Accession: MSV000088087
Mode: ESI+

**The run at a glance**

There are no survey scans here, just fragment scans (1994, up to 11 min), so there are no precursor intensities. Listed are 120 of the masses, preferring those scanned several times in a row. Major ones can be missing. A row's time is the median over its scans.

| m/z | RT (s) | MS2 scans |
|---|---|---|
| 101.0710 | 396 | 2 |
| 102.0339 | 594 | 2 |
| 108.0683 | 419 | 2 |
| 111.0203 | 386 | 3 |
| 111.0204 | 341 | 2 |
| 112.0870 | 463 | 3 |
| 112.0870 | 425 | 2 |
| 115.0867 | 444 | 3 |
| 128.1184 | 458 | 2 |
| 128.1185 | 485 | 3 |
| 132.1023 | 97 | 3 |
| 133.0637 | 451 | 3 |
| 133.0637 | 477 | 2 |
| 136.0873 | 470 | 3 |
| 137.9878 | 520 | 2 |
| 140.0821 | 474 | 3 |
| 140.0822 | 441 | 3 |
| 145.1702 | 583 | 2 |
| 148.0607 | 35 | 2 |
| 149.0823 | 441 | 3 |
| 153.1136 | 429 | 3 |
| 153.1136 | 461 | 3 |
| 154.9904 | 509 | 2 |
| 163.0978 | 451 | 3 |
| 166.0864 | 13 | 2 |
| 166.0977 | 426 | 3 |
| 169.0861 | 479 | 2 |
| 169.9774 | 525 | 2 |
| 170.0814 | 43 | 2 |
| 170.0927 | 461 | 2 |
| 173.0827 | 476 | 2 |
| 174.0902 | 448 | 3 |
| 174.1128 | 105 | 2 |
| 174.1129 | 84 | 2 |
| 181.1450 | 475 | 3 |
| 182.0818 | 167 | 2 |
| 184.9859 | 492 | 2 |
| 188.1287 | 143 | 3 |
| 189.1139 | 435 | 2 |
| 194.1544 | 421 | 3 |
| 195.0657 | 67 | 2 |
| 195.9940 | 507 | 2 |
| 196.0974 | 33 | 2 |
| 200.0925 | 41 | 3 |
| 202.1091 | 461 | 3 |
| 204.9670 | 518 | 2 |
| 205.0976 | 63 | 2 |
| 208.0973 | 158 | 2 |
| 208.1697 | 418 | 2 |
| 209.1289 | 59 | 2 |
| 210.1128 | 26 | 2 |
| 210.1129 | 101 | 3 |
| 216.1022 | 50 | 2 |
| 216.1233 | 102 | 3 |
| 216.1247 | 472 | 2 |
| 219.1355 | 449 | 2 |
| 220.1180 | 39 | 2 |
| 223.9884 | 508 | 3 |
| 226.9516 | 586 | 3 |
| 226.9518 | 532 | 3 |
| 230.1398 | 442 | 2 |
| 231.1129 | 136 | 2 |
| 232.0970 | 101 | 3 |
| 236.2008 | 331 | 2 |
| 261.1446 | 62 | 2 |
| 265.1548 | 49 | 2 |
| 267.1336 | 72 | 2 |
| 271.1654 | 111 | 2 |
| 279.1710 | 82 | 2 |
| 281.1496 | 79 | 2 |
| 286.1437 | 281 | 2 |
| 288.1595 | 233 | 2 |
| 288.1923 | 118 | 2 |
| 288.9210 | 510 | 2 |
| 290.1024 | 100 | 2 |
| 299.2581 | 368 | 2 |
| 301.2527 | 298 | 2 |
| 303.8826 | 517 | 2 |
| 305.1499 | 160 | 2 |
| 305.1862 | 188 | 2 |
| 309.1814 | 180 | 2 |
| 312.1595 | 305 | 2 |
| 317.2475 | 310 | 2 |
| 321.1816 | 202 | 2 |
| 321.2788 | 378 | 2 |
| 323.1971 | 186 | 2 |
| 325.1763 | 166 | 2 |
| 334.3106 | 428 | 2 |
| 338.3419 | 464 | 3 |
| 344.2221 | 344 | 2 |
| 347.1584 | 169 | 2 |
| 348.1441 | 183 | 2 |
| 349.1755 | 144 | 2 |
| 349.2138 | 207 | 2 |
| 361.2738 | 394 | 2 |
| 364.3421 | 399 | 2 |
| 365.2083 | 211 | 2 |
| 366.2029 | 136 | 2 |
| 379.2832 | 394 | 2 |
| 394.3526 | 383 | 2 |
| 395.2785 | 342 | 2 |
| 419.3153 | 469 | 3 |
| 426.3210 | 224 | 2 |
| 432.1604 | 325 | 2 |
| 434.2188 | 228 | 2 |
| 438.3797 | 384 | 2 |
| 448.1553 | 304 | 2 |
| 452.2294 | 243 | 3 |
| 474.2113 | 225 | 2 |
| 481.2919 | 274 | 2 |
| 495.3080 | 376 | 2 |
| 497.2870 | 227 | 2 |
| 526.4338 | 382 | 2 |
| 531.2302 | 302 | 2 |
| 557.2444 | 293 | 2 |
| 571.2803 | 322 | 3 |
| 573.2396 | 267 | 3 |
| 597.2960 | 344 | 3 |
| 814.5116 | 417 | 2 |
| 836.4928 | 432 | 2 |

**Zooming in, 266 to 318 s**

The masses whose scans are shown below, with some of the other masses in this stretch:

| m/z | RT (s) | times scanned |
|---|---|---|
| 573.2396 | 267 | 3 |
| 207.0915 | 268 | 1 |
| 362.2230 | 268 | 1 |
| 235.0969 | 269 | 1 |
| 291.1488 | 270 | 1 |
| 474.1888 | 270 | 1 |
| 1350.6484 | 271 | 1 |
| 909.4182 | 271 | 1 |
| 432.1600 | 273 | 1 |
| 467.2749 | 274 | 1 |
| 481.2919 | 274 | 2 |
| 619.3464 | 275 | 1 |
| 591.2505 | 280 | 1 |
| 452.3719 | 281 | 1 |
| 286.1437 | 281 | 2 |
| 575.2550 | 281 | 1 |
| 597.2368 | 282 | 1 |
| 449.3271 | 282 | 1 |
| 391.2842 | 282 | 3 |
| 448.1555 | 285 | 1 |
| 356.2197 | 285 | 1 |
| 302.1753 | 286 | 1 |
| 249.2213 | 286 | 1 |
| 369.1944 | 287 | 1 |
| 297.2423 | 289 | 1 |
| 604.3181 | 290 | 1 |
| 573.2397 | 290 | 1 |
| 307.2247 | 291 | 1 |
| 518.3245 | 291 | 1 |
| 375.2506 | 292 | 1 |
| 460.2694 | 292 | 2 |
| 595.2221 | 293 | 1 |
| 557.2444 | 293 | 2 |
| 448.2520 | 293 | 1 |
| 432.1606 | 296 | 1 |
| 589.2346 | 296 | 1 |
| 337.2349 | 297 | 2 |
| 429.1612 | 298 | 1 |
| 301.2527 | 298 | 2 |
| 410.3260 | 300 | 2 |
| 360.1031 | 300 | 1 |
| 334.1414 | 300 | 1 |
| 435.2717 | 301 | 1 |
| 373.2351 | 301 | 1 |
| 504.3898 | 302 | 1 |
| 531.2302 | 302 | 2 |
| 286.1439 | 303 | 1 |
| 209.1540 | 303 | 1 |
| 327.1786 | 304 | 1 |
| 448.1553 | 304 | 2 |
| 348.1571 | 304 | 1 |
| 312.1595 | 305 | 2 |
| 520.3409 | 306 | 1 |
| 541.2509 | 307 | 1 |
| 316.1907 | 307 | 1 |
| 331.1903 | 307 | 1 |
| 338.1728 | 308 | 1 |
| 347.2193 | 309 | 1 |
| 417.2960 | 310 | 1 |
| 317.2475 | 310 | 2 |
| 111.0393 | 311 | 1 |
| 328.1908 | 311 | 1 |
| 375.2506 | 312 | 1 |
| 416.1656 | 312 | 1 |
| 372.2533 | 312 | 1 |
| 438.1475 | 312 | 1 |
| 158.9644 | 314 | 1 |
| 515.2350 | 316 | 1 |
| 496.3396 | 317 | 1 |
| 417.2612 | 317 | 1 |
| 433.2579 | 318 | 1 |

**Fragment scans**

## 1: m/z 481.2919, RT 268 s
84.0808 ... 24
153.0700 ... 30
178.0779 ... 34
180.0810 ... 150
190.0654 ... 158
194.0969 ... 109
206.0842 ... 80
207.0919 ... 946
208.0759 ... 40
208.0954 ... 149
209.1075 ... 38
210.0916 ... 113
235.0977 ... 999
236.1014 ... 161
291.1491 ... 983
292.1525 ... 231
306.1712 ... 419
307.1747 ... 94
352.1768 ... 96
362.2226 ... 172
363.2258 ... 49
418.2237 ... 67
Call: Likely formula C26H33N5O3 ([M+NH4]+, ion C26H37N6O3+). (p = 0.92). Likely class: Carboxylic acids and derivatives.
Structure candidates for C26H33N5O3 [M+NH4]+, most likely first: 48% CCCCC(=O)N(Cc1ccc(-c2ccccc2-c2nn[nH]n2)cc1)C(C(=O)OCC)C(C)C; 3% CCCCC(=O)N(Cc1ccc(-c2ccccc2-c2nn[nH]n2)cc1)C(CCC)C(=O)OCC; 49% something else
Peak formulas, by exact mass: 180.0810 C13H10N+; 190.0654 C14H8N+; 194.0969 C14H12N+; 207.0919 C14H11N2+; 210.0916 C14H12NO+; 235.0977 C14H11N4+; 291.1491 C19H19N2O+; 306.1712 C18H20N5+; 352.1768 C19H22N5O2+; 362.2226 C23H28N3O+; 418.2237 C24H28N5O2+

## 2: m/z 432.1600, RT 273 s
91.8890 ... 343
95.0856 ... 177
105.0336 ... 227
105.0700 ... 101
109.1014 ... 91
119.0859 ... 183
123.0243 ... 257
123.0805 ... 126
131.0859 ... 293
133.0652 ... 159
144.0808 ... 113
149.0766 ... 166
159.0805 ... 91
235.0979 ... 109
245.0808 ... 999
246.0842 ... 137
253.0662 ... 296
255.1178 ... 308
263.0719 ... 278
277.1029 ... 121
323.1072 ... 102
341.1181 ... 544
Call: Likely formula C26H22FNO4 ([M+H]+, ion C26H23FNO4+). (p = 0.74).
Peak formulas, by exact mass: 95.0856 C7H11+; 105.0336 C7H5O+; 105.0700 C8H9+; 109.1014 C8H13+; 123.0243 C7H4FO+; 123.0805 C8H11O+; 131.0859 C10H11+; 144.0808 C10H10N+; 149.0766 C10H10F+; 159.0805 C11H11O+; 245.0808 C14H13O4+; 253.0662 C16H10FO2+; 263.0719 C14H12FO4+; 277.1029 C19H14FO+

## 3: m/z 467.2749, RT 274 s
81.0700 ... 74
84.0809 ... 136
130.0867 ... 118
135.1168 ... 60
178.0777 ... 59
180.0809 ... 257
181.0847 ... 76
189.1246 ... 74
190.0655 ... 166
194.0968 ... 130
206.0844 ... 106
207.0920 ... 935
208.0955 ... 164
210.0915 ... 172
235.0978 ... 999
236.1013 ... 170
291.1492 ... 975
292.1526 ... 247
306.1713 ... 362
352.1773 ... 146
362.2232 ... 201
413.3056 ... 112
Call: By mass alone: 135.1168 C10H15+, 130.0867 C6H12NO2+, 84.0809 C5H10N+, 81.0700 C6H9+.

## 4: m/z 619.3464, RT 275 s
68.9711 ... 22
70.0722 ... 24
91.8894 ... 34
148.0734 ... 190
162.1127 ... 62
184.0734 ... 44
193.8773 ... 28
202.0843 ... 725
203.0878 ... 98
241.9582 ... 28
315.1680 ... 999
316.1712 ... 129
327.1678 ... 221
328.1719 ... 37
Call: Likely Stercobilinogen, CCC1C(=O)NC(Cc2[nH]c(Cc3[nH]c(CC4NC(=O)C(C)C4CC)c(C)c3CCC(=O)O)c(CCC(=O)O)c2C)C1C (C33H48N4O6, [M+Na]+). (p = 0.77).
Structure candidates for C33H48N4O6 [M+Na]+, most likely first: 77% Stercobilinogen, CCC1C(=O)NC(Cc2[nH]c(Cc3[nH]c(CC4NC(=O)C(C)C4CC)c(C)c3CCC(=O)O)c(CCC(=O)O)c2C)C1C; 23% something else
Peak formulas, by exact mass: 148.0734 C7H11NNaO+; 162.1127 C7H16NO3+; 202.0843 C10H13NNaO2+

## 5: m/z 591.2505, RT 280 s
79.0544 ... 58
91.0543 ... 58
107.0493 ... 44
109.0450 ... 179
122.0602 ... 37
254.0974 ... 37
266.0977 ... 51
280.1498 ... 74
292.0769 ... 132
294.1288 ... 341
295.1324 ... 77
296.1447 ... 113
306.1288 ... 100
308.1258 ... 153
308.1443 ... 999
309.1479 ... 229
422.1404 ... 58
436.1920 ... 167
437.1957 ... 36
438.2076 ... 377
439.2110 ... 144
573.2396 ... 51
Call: Likely formula C33H35FN2O7 ([M+H]+, ion C33H36FN2O7+). (p = 0.96).
Peak formulas, by exact mass: 79.0544 C6H7+; 91.0543 C7H7+; 107.0493 C7H7O+; 109.0450 C7H6F+; 280.1498 C19H19FN+; 422.1404 C24H21FNO5+; 573.2396 C33H34FN2O6+ (H2O lost)

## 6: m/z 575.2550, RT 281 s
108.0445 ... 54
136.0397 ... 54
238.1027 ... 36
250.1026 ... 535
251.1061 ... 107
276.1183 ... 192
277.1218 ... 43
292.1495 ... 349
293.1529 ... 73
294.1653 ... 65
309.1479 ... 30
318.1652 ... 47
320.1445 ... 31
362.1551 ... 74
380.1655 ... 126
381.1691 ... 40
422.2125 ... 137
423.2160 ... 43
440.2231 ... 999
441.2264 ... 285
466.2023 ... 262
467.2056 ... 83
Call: C33H35FN2O6, [M+H]+: para-Hydroxyatorvastatin or an isomer (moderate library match). n1(CCC(O)CC(O)CC(=O)O)c(-c2ccc(F)cc2)c(-c2ccccc2)c(C(=O)Nc2ccc(O)cc2)c1C(C)C The spectrum does not separate it from ortho-Hydroxyatorvastatin (CC(C)c1c(C(=O)Nc2ccccc2O)c(-c2ccccc2)c(-c2ccc(F)cc2)n1CCC(O)CC(O)CC(=O)O).
Peak formulas, by exact mass: 250.1026 C17H13FN+; 276.1183 C19H15FN+; 292.1495 C20H19FN+; 294.1653 C20H21FN+

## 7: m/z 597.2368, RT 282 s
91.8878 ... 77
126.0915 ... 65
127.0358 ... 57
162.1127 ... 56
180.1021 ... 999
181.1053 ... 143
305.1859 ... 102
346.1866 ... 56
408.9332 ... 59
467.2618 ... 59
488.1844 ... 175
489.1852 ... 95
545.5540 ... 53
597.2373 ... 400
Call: Comes out with scan 6, and together they fit one molecule, C33H35FN2O6, as [M+H]+ there and [M+Na]+ here. Without that clue: Tentatively ortho-Hydroxyatorvastatin, CC(C)c1c(C(=O)Nc2ccccc2O)c(-c2ccccc2)c(-c2ccc(F)cc2)n1CCC(O)CC(O)CC(=O)O or a related isomer (C33H35FN2O6, [M+Na]+). This scan alone may not settle the call. (p = 0.69).
Structure candidates for C33H35FN2O6 [M+Na]+, most likely first: 27% ortho-Hydroxyatorvastatin, CC(C)c1c(C(=O)Nc2ccccc2O)c(-c2ccccc2)c(-c2ccc(F)cc2)n1CCC(O)CC(O)CC(=O)O; 3% CC(C)n1c(CCC(O)CC(O)CC(=O)O)c(-c2ccc(F)cc2)c(-c2ccccc2)c1C(=O)Nc1ccc(O)cc1; 70% something else
Peak formulas, by exact mass: 126.0915 C7H12NO+; 162.1127 C7H16NO3+; 180.1021 C10H14NO2+; 489.1852 C31H27FNaO3+; 597.2373 precursor

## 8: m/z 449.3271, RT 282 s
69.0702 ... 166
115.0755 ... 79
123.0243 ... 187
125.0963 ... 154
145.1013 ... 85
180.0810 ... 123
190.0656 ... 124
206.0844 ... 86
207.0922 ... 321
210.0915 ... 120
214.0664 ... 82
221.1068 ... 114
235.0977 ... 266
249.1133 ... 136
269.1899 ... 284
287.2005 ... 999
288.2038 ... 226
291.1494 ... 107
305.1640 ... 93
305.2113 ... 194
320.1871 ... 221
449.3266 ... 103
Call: Ion formula probably C27H45O5+. This scan alone may not settle the call. (p = 0.76).
Peak formulas, by exact mass: 69.0702 C5H9+; 115.0755 C6H11O2+; 125.0963 C8H13O+; 145.1013 C11H13+; 235.0977 C13H15O4+; 249.1133 C14H17O4+; 287.2005 C19H27O2+; 305.2113 C19H29O3+; 449.3266 precursor

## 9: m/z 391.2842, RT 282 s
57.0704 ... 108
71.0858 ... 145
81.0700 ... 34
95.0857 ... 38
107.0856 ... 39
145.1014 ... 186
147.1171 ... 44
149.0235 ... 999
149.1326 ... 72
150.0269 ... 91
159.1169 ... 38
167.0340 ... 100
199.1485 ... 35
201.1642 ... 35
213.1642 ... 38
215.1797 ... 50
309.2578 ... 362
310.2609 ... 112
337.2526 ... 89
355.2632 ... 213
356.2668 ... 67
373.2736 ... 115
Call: The ion is C24H39O4+. (p = 1.00). Likely class: Steroids and steroid derivatives.
Peak formulas, by exact mass: 57.0704 C4H9+; 71.0858 C5H11+; 145.1014 C11H13+; 147.1171 C11H15+; 149.0235 C8H5O3+; 149.1326 C11H17+; 167.0340 C8H7O4+; 215.1797 C16H23+; 309.2578 C23H33+; 337.2526 C24H33O+ (3 H2O lost); 355.2632 C24H35O2+ (2 H2O lost); 373.2736 C24H37O3+ (H2O lost)

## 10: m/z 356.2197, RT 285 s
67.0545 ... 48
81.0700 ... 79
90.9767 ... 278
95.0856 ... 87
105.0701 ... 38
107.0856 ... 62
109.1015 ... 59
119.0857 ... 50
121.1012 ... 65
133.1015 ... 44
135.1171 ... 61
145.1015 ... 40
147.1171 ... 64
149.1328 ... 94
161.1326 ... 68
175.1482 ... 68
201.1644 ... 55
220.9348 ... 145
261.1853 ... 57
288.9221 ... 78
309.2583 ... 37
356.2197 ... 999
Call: The ion is C20H31NNaO3+. This ion alone may not settle the call. (p = 0.95).
Peak formulas, by exact mass: 67.0545 C5H7+; 81.0700 C6H9+; 95.0856 C7H11+; 105.0701 C8H9+; 107.0856 C8H11+; 109.1015 C8H13+; 119.0857 C9H11+; 121.1012 C9H13+; 133.1015 C10H13+; 135.1171 C10H15+; 145.1015 C11H13+; 147.1171 C11H15+; 149.1328 C11H17+; 161.1326 C12H17+; 175.1482 C13H19+; 201.1644 C15H21+; 261.1853 C17H25O2+ (C3H6NNaO lost); 356.2197 precursor

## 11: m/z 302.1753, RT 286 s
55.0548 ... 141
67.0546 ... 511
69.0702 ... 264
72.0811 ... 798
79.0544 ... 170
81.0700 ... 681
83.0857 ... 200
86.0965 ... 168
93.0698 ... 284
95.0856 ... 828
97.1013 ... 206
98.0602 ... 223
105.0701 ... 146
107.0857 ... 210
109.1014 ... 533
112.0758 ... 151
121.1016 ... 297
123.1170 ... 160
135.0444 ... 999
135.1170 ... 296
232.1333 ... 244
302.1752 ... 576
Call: Tentatively Piperamide-C7:1, O=C(CCCCC=Cc1ccc2c(c1)OCO2)N1CCCC1 (C18H23NO3, [M+H]+). (p = 0.69).
Structure candidates for C18H23NO3 [M+H]+, most likely first: 69% Piperamide-C7:1, O=C(CCCCC=Cc1ccc2c(c1)OCO2)N1CCCC1; 31% something else
Peak formulas, by exact mass: 55.0548 C4H7+; 67.0546 C5H7+; 69.0702 C5H9+; 72.0811 C4H10N+; 79.0544 C6H7+; 81.0700 C6H9+; 83.0857 C6H11+; 86.0965 C5H12N+; 93.0698 C7H9+; 95.0856 C7H11+; 97.1013 C7H13+; 98.0602 C5H8NO+; 105.0701 C8H9+; 107.0857 C8H11+; 109.1014 C8H13+; 112.0758 C6H10NO+; 121.1016 C9H13+; 123.1170 C9H15+; 135.0444 C8H7O2+; 135.1170 C10H15+; 232.1333 C14H18NO2+ (C4H6O lost); 302.1752 precursor

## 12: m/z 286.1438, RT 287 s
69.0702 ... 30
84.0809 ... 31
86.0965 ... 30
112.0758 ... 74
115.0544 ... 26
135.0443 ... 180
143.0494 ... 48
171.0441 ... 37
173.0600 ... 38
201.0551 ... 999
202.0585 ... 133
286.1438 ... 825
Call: C17H19NO3, seen as [M+H]+. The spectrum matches Piperine, O=C(C=CC=Cc1ccc2c(c1)OCO2)N1CCCCC1 (MSI level 2). No standard was run, so an isomer is possible. Compound class: Alkaloids and derivatives.
Peak formulas, by exact mass: 69.0702 C5H9+; 84.0809 C5H10N+ tetrahydropyridinium (piperidine type); 86.0965 C5H12N+; 112.0758 C6H10NO+; 115.0544 C9H7+; 135.0443 C8H7O2+; 143.0494 C10H7O+; 171.0441 C11H7O2+; 173.0600 C11H9O2+; 201.0551 C12H9O3+ (C5H11N lost); 286.1438 precursor

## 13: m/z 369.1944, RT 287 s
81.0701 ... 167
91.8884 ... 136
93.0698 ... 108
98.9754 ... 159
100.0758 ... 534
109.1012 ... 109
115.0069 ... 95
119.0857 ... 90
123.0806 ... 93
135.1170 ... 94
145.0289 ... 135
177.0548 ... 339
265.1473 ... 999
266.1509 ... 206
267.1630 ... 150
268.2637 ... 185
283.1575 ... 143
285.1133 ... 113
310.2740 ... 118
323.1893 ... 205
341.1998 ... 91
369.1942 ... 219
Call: Likely calcium adduct ion: CaC18H33O5+. This scan alone may not settle the call. (p = 0.70)

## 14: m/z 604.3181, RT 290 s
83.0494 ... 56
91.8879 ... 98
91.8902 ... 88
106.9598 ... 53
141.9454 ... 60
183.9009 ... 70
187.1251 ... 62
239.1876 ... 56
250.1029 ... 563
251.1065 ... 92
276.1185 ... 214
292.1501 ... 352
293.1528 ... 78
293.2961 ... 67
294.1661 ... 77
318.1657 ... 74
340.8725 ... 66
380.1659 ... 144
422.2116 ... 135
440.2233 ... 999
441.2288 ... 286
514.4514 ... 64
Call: Likely formula C35H39FN2O5 ([M+NH4]+, ion C35H43FN3O5+). (p = 0.87). Likely class: Pyrroles.
Structure candidates for C35H39FN2O5 [M+NH4]+, most likely first: 13% CCOC(=O)CC(O)CC(O)CCn1c(-c2ccc(F)cc2)c(-c2ccccc2)c(C(=O)Nc2ccccc2)c1C(C)C; 87% something else
Peak formulas, by exact mass: 83.0494 C5H7O+; 187.1251 C9H16FN2O+; 250.1029 C17H13FN+; 276.1185 C19H15FN+; 292.1501 C20H19FN+; 294.1661 C20H21FN+; 318.1657 C22H21FN+

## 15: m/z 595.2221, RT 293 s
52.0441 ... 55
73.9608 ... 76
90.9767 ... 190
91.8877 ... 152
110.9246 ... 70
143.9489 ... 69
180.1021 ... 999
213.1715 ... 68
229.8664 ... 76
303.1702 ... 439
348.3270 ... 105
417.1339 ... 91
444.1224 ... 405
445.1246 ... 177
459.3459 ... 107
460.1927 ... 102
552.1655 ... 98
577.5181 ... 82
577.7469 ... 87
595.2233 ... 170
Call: Likely formula C33H33FN2O6 ([M+Na]+, ion C33H33FN2NaO6+). This ion alone may not settle the call. (p = 0.89).
Peak formulas, by exact mass: 180.1021 C10H14NO2+; 417.1339 C25H21O6+; 595.2233 precursor

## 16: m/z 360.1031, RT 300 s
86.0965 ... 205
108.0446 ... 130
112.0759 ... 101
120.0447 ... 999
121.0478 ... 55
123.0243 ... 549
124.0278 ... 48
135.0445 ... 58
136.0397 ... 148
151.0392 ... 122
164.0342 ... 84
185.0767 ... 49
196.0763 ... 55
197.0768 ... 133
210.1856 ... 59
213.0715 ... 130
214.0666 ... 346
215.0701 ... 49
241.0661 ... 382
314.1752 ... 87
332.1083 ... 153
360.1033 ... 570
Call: Neutral losses: CO to 332.1083. By mass alone: 112.0759 C6H10NO+, 108.0446 C6H6NO+, 86.0965 C5H12N+. Commonly read as 86.0965 (leucine or isoleucine immonium), though other structures fit.

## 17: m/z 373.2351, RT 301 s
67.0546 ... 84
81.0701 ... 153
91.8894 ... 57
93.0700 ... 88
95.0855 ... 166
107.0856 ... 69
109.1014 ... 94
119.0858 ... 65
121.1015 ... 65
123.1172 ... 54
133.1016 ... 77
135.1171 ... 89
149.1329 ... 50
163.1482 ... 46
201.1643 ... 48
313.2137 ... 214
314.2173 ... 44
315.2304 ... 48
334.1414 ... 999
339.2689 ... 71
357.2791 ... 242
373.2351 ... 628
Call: The ion is C21H34NaO4+. This scan alone may not settle the call. Some main peaks are unassigned, so the spectrum may be mixed.

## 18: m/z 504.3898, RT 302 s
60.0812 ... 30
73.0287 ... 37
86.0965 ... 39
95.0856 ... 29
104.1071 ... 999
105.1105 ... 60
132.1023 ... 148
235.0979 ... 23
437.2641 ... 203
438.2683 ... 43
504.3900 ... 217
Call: Formula candidates: C27H54NO7+, score 0.64. By mass alone: 132.1023 C6H14NO2+, 104.1071 C5H14NO+. Commonly read as 104.1071 (choline), though other structures fit.

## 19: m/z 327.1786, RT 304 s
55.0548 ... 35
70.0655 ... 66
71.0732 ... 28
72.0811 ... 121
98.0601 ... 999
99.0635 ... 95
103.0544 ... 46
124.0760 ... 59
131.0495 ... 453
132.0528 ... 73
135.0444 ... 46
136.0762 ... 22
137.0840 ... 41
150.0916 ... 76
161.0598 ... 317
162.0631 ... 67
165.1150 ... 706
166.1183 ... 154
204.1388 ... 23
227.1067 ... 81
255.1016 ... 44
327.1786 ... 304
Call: By mass alone: 150.0916 C9H12NO+, 124.0760 C7H10NO+, 98.0601 C5H8NO+, 72.0811 C4H10N+, 70.0655 C4H8N+.

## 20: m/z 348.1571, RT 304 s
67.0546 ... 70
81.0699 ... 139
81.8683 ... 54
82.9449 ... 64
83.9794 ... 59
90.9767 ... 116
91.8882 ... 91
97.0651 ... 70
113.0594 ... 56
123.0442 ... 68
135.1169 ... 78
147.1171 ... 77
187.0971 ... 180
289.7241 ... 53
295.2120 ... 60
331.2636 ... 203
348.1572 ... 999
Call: The ion is C20H23NNaO3+. (p = 0.98). Likely class: Benzodioxoles. This ion alone may not settle the call.
Peak formulas, by exact mass: 67.0546 C5H7+; 81.0699 C6H9+; 97.0651 C6H9O+; 113.0594 C6H9O2+; 123.0442 C7H7O2+; 135.1169 C10H15+; 147.1171 C11H15+; 187.0971 C10H14NNaO+•; 348.1572 precursor

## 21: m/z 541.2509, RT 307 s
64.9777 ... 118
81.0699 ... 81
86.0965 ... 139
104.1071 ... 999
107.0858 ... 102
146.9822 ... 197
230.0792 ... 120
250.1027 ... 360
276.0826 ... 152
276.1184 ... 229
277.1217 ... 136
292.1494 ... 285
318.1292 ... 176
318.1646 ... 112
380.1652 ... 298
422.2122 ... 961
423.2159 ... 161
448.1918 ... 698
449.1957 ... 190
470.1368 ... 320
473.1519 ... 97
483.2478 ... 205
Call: Likely atorvastatin lactone, CC(C)c1c(C(=O)Nc2ccccc2)c(-c2ccccc2)c(-c2ccc(F)cc2)n1CCC1CC(O)CC(=O)O1 (C33H33FN2O4, [M+H]+). (p = 0.70). Likely class: Pyrroles. This scan alone may not settle the call.
Structure candidates for C33H33FN2O4 [M+H]+, most likely first: 70% atorvastatin lactone, CC(C)c1c(C(=O)Nc2ccccc2)c(-c2ccccc2)c(-c2ccc(F)cc2)n1CCC1CC(O)CC(=O)O1; 8% CC(C)c1c(C(=O)Nc2ccccc2)c(-c2ccccc2)c(-c2ccc(F)cc2)n1CCC(O)CC=CC(=O)O; 22% something else
Peak formulas, by exact mass: 81.0699 C6H9+; 86.0965 C5H12N+; 104.1071 C5H14NO+; 107.0858 C8H11+; 250.1027 C17H13FN+; 276.0826 C18H11FNO+; 276.1184 C19H15FN+; 277.1217 C19H17O2+; 292.1494 C20H19FN+; 318.1646 C22H21FN+

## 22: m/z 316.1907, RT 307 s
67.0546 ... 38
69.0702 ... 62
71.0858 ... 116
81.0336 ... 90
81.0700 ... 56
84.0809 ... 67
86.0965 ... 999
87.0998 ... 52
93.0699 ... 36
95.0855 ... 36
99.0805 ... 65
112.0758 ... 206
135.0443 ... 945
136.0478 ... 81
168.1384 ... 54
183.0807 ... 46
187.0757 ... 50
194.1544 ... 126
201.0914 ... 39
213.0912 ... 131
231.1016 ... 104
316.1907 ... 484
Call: Level 3: C19H25NO3 | [M+H]+ | piperettine or isomer | O=C(CCCCC=Cc1ccc2c(c1)OCO2)N1CCCCC1. (Organoheterocyclic compounds / Benzodioxoles).
Peak formulas, by exact mass: 81.0700 C6H9+; 84.0809 C5H10N+; 86.0965 C5H12N+; 112.0758 C6H10NO+; 135.0443 C8H7O2+; 187.0757 C12H11O2+; 194.1544 C12H20NO+; 213.0912 C14H13O2+; 231.1016 C14H15O3+ (C5H11N lost); 316.1907 precursor

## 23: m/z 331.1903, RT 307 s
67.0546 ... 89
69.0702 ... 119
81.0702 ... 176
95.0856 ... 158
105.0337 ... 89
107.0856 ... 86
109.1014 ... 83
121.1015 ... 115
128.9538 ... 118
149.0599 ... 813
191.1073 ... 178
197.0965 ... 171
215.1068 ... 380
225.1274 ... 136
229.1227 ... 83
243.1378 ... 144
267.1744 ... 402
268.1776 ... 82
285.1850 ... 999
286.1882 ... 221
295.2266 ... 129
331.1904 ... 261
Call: Tentatively Carnosol, CC(C)c1cc2c(c(O)c1O)C13CCCC(C)(C)C1CC2OC3=O (C20H26O4, [M+H]+). (p = 0.61).
Structure candidates for C20H26O4 [M+H]+, most likely first: 61% Carnosol, CC(C)c1cc2c(c(O)c1O)C13CCCC(C)(C)C1CC2OC3=O; 7% CC(C)c1cc(O)c2c(c1O)C1CC3C(C)(C)CCCC23C(=O)O1; 4% CC(C)c1cc2c(c(O)c1O)C1C3CCC(C)(C)C1CC2OC3=O; 28% something else
Peak formulas, by exact mass: 67.0546 C5H7+; 69.0702 C5H9+; 81.0702 C6H9+; 95.0856 C7H11+; 105.0337 C7H5O+; 107.0856 C8H11+; 109.1014 C8H13+; 121.1015 C9H13+; 149.0599 C9H9O2+; 191.1073 C12H15O2+; 197.0965 C14H13O+; 215.1068 C14H15O2+; 225.1274 C16H17O+; 229.1227 C15H17O2+; 243.1378 C16H19O2+ (C4H8O2 lost); 267.1744 C19H23O+ (CH2O2 + H2O lost); 285.1850 C19H25O2+ (CH2O2 lost); 331.1904 precursor

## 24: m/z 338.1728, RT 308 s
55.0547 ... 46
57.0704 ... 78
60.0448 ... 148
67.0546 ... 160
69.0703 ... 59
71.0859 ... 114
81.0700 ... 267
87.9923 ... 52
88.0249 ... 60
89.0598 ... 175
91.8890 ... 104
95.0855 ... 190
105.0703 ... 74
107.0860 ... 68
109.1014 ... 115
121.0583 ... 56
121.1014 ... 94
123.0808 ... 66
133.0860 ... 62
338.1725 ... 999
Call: Appears at about the same time as scan 22, and the two masses fit one molecule, C19H25NO3, as [M+H]+ there and [M+Na]+ here. The ion is then C19H25NNaO3+.
Structure candidates for C19H25NO3 [M+Na]+, most likely first: 29% Dopamantine, O=C(NCCc1ccc(O)c(O)c1)C12CC3CC(CC(C3)C1)C2; 71% something else
Peak formulas, by exact mass: 55.0547 C4H7+; 57.0704 C4H9+; 60.0448 C2H6NO+; 67.0546 C5H7+; 69.0703 C5H9+; 71.0859 C5H11+; 81.0700 C6H9+; 87.9923 C4HNaO+•; 95.0855 C7H11+; 105.0703 C8H9+; 107.0860 C8H11+; 109.1014 C8H13+; 121.1014 C9H13+; 123.0808 C8H11O+; 338.1725 precursor

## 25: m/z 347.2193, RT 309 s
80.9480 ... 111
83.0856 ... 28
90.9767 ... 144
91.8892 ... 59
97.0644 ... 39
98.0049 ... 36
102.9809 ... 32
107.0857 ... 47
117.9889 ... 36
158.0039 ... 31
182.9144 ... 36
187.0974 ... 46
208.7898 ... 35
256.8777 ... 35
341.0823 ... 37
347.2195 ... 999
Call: Ion formula probably C19H32NaO4+. This ion alone may not settle the call.

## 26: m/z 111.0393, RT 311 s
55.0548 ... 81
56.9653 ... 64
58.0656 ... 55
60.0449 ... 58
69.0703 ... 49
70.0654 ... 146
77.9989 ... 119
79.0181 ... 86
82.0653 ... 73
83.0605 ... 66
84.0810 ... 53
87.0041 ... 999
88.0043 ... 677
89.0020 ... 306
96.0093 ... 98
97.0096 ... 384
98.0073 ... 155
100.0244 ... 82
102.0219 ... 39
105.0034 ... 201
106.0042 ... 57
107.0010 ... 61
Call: By mass alone: 60.0449 C2H6NO+.

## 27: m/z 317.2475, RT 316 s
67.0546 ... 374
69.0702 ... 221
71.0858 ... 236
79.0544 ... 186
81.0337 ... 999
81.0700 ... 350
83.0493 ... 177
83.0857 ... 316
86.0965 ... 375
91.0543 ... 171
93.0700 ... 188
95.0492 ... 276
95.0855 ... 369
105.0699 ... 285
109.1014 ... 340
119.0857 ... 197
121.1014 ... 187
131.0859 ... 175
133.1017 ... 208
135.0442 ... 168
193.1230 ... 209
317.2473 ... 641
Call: By mass alone: 133.1017 C10H13+, 131.0859 C10H11+, 121.1014 C9H13+, 119.0857 C9H11+, 109.1014 C8H13+, 105.0699 C8H9+, 95.0855 C7H11+, 95.0492 C6H7O+, 93.0700 C7H9+, 91.0543 C7H7+, 86.0965 C5H12N+, 83.0857 C6H11+, 83.0493 C5H7O+, 81.0700 C6H9+, 81.0337 C5H5O+, 79.0544 C6H7+, 71.0858 C5H11+, 69.0702 C5H9+, 67.0546 C5H7+. Commonly read as 91.0543 (benzyl or tropylium), 86.0965 (leucine or isoleucine immonium), though other structures fit.

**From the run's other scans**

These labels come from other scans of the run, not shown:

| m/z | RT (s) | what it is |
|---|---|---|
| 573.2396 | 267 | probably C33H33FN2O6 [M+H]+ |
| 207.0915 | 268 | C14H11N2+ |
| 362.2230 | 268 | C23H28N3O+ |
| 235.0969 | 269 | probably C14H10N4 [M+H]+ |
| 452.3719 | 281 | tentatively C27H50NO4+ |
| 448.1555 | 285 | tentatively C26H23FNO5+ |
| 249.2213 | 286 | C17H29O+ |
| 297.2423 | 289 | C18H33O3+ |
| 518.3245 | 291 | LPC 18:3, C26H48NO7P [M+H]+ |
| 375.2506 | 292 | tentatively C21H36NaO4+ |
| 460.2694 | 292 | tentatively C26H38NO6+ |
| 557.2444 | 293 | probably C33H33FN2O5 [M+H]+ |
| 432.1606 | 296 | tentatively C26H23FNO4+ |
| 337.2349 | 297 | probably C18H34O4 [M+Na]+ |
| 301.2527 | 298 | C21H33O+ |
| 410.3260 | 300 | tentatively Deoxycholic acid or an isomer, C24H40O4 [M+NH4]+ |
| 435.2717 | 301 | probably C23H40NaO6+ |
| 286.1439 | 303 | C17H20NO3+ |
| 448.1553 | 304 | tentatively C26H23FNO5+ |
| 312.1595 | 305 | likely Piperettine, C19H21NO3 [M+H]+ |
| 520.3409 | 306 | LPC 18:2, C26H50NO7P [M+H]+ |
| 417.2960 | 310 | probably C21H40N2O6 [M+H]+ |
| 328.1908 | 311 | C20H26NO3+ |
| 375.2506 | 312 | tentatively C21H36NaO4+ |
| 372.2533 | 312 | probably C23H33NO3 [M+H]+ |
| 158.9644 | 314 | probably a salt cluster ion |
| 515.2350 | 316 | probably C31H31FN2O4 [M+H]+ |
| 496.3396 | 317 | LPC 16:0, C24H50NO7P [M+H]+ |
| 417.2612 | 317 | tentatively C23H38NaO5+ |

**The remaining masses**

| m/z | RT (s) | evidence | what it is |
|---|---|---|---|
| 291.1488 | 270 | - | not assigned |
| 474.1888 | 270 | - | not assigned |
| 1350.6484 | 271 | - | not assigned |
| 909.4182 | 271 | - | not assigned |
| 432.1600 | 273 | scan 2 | probably C26H22FNO4 [M+H]+ |
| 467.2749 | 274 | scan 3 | not assigned |
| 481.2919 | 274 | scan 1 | probably C26H33N5O3 [M+NH4]+ |
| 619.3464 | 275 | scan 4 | likely Stercobilinogen, C33H48N4O6 [M+Na]+ |
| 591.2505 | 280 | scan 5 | probably C33H35FN2O7 [M+H]+ |
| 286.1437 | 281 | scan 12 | putatively Piperine, C17H19NO3 [M+H]+ |
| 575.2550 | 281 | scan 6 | tentatively para-Hydroxyatorvastatin or an isomer, C33H35FN2O6 [M+H]+ |
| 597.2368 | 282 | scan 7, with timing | tentatively ortho-Hydroxyatorvastatin or an isomer, C33H35FN2O6 [M+Na]+, though it may just be [M+Na]+ of the molecule that gives 575.2550 (tentatively para-Hydroxyatorvastatin or an isomer) |
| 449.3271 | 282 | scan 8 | tentatively C27H45O5+ |
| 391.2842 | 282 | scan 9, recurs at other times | C24H39O4+ (perhaps background, or a peak's tail) |
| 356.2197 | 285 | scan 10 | probably C20H31NNaO3+ |
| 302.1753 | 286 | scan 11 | tentatively Piperamide-C7:1, C18H23NO3 [M+H]+ |
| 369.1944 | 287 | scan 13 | probably a calcium adduct ion |
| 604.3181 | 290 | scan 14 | probably C35H39FN2O5 [M+NH4]+ |
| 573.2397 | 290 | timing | probably [M+H]+ of the molecule that gives 595.2221 (C33H33FN2O6) |
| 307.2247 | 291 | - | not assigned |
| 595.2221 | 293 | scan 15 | probably C33H33FN2O6 [M+Na]+ |
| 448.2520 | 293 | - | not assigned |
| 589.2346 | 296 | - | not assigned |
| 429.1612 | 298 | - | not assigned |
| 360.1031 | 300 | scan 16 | not assigned |
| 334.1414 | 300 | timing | probably [M+Na]+ of the molecule that gives 312.1595 (likely Piperettine) |
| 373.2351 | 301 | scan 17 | probably C21H34NaO4+ (the spectrum may be mixed) |
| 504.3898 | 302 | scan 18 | not assigned |
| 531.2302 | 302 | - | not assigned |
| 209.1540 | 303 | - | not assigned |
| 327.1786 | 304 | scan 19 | not assigned |
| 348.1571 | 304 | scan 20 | probably C20H23NNaO3+ |
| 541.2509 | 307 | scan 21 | likely atorvastatin lactone, C33H33FN2O4 [M+H]+ |
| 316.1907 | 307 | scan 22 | tentatively piperettine or an isomer, C19H25NO3 [M+H]+ |
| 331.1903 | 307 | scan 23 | tentatively Carnosol, C20H26O4 [M+H]+ |
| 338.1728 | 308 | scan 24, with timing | probably [M+Na]+ of the molecule that gives 316.1907 (tentatively piperettine or an isomer) |
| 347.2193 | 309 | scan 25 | tentatively C19H32NaO4+ |
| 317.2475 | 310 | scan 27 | not assigned |
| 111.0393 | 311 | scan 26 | not assigned |
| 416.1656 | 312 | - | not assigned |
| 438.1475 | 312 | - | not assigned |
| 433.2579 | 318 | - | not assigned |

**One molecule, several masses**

- At 293 s, 2 masses probably come from one molecule, C33H33FN2O6: 595.2221 [M+Na]+ and 573.2397 [M+H]+.
- At 305 s, 2 masses probably come from one molecule, likely Piperettine (C19H21NO3): 312.1595 [M+H]+ and 334.1414 [M+Na]+.
- At 307 s, 2 masses probably come from one molecule, tentatively piperettine or an isomer (C19H25NO3): 316.1907 [M+H]+ and 338.1728 [M+Na]+.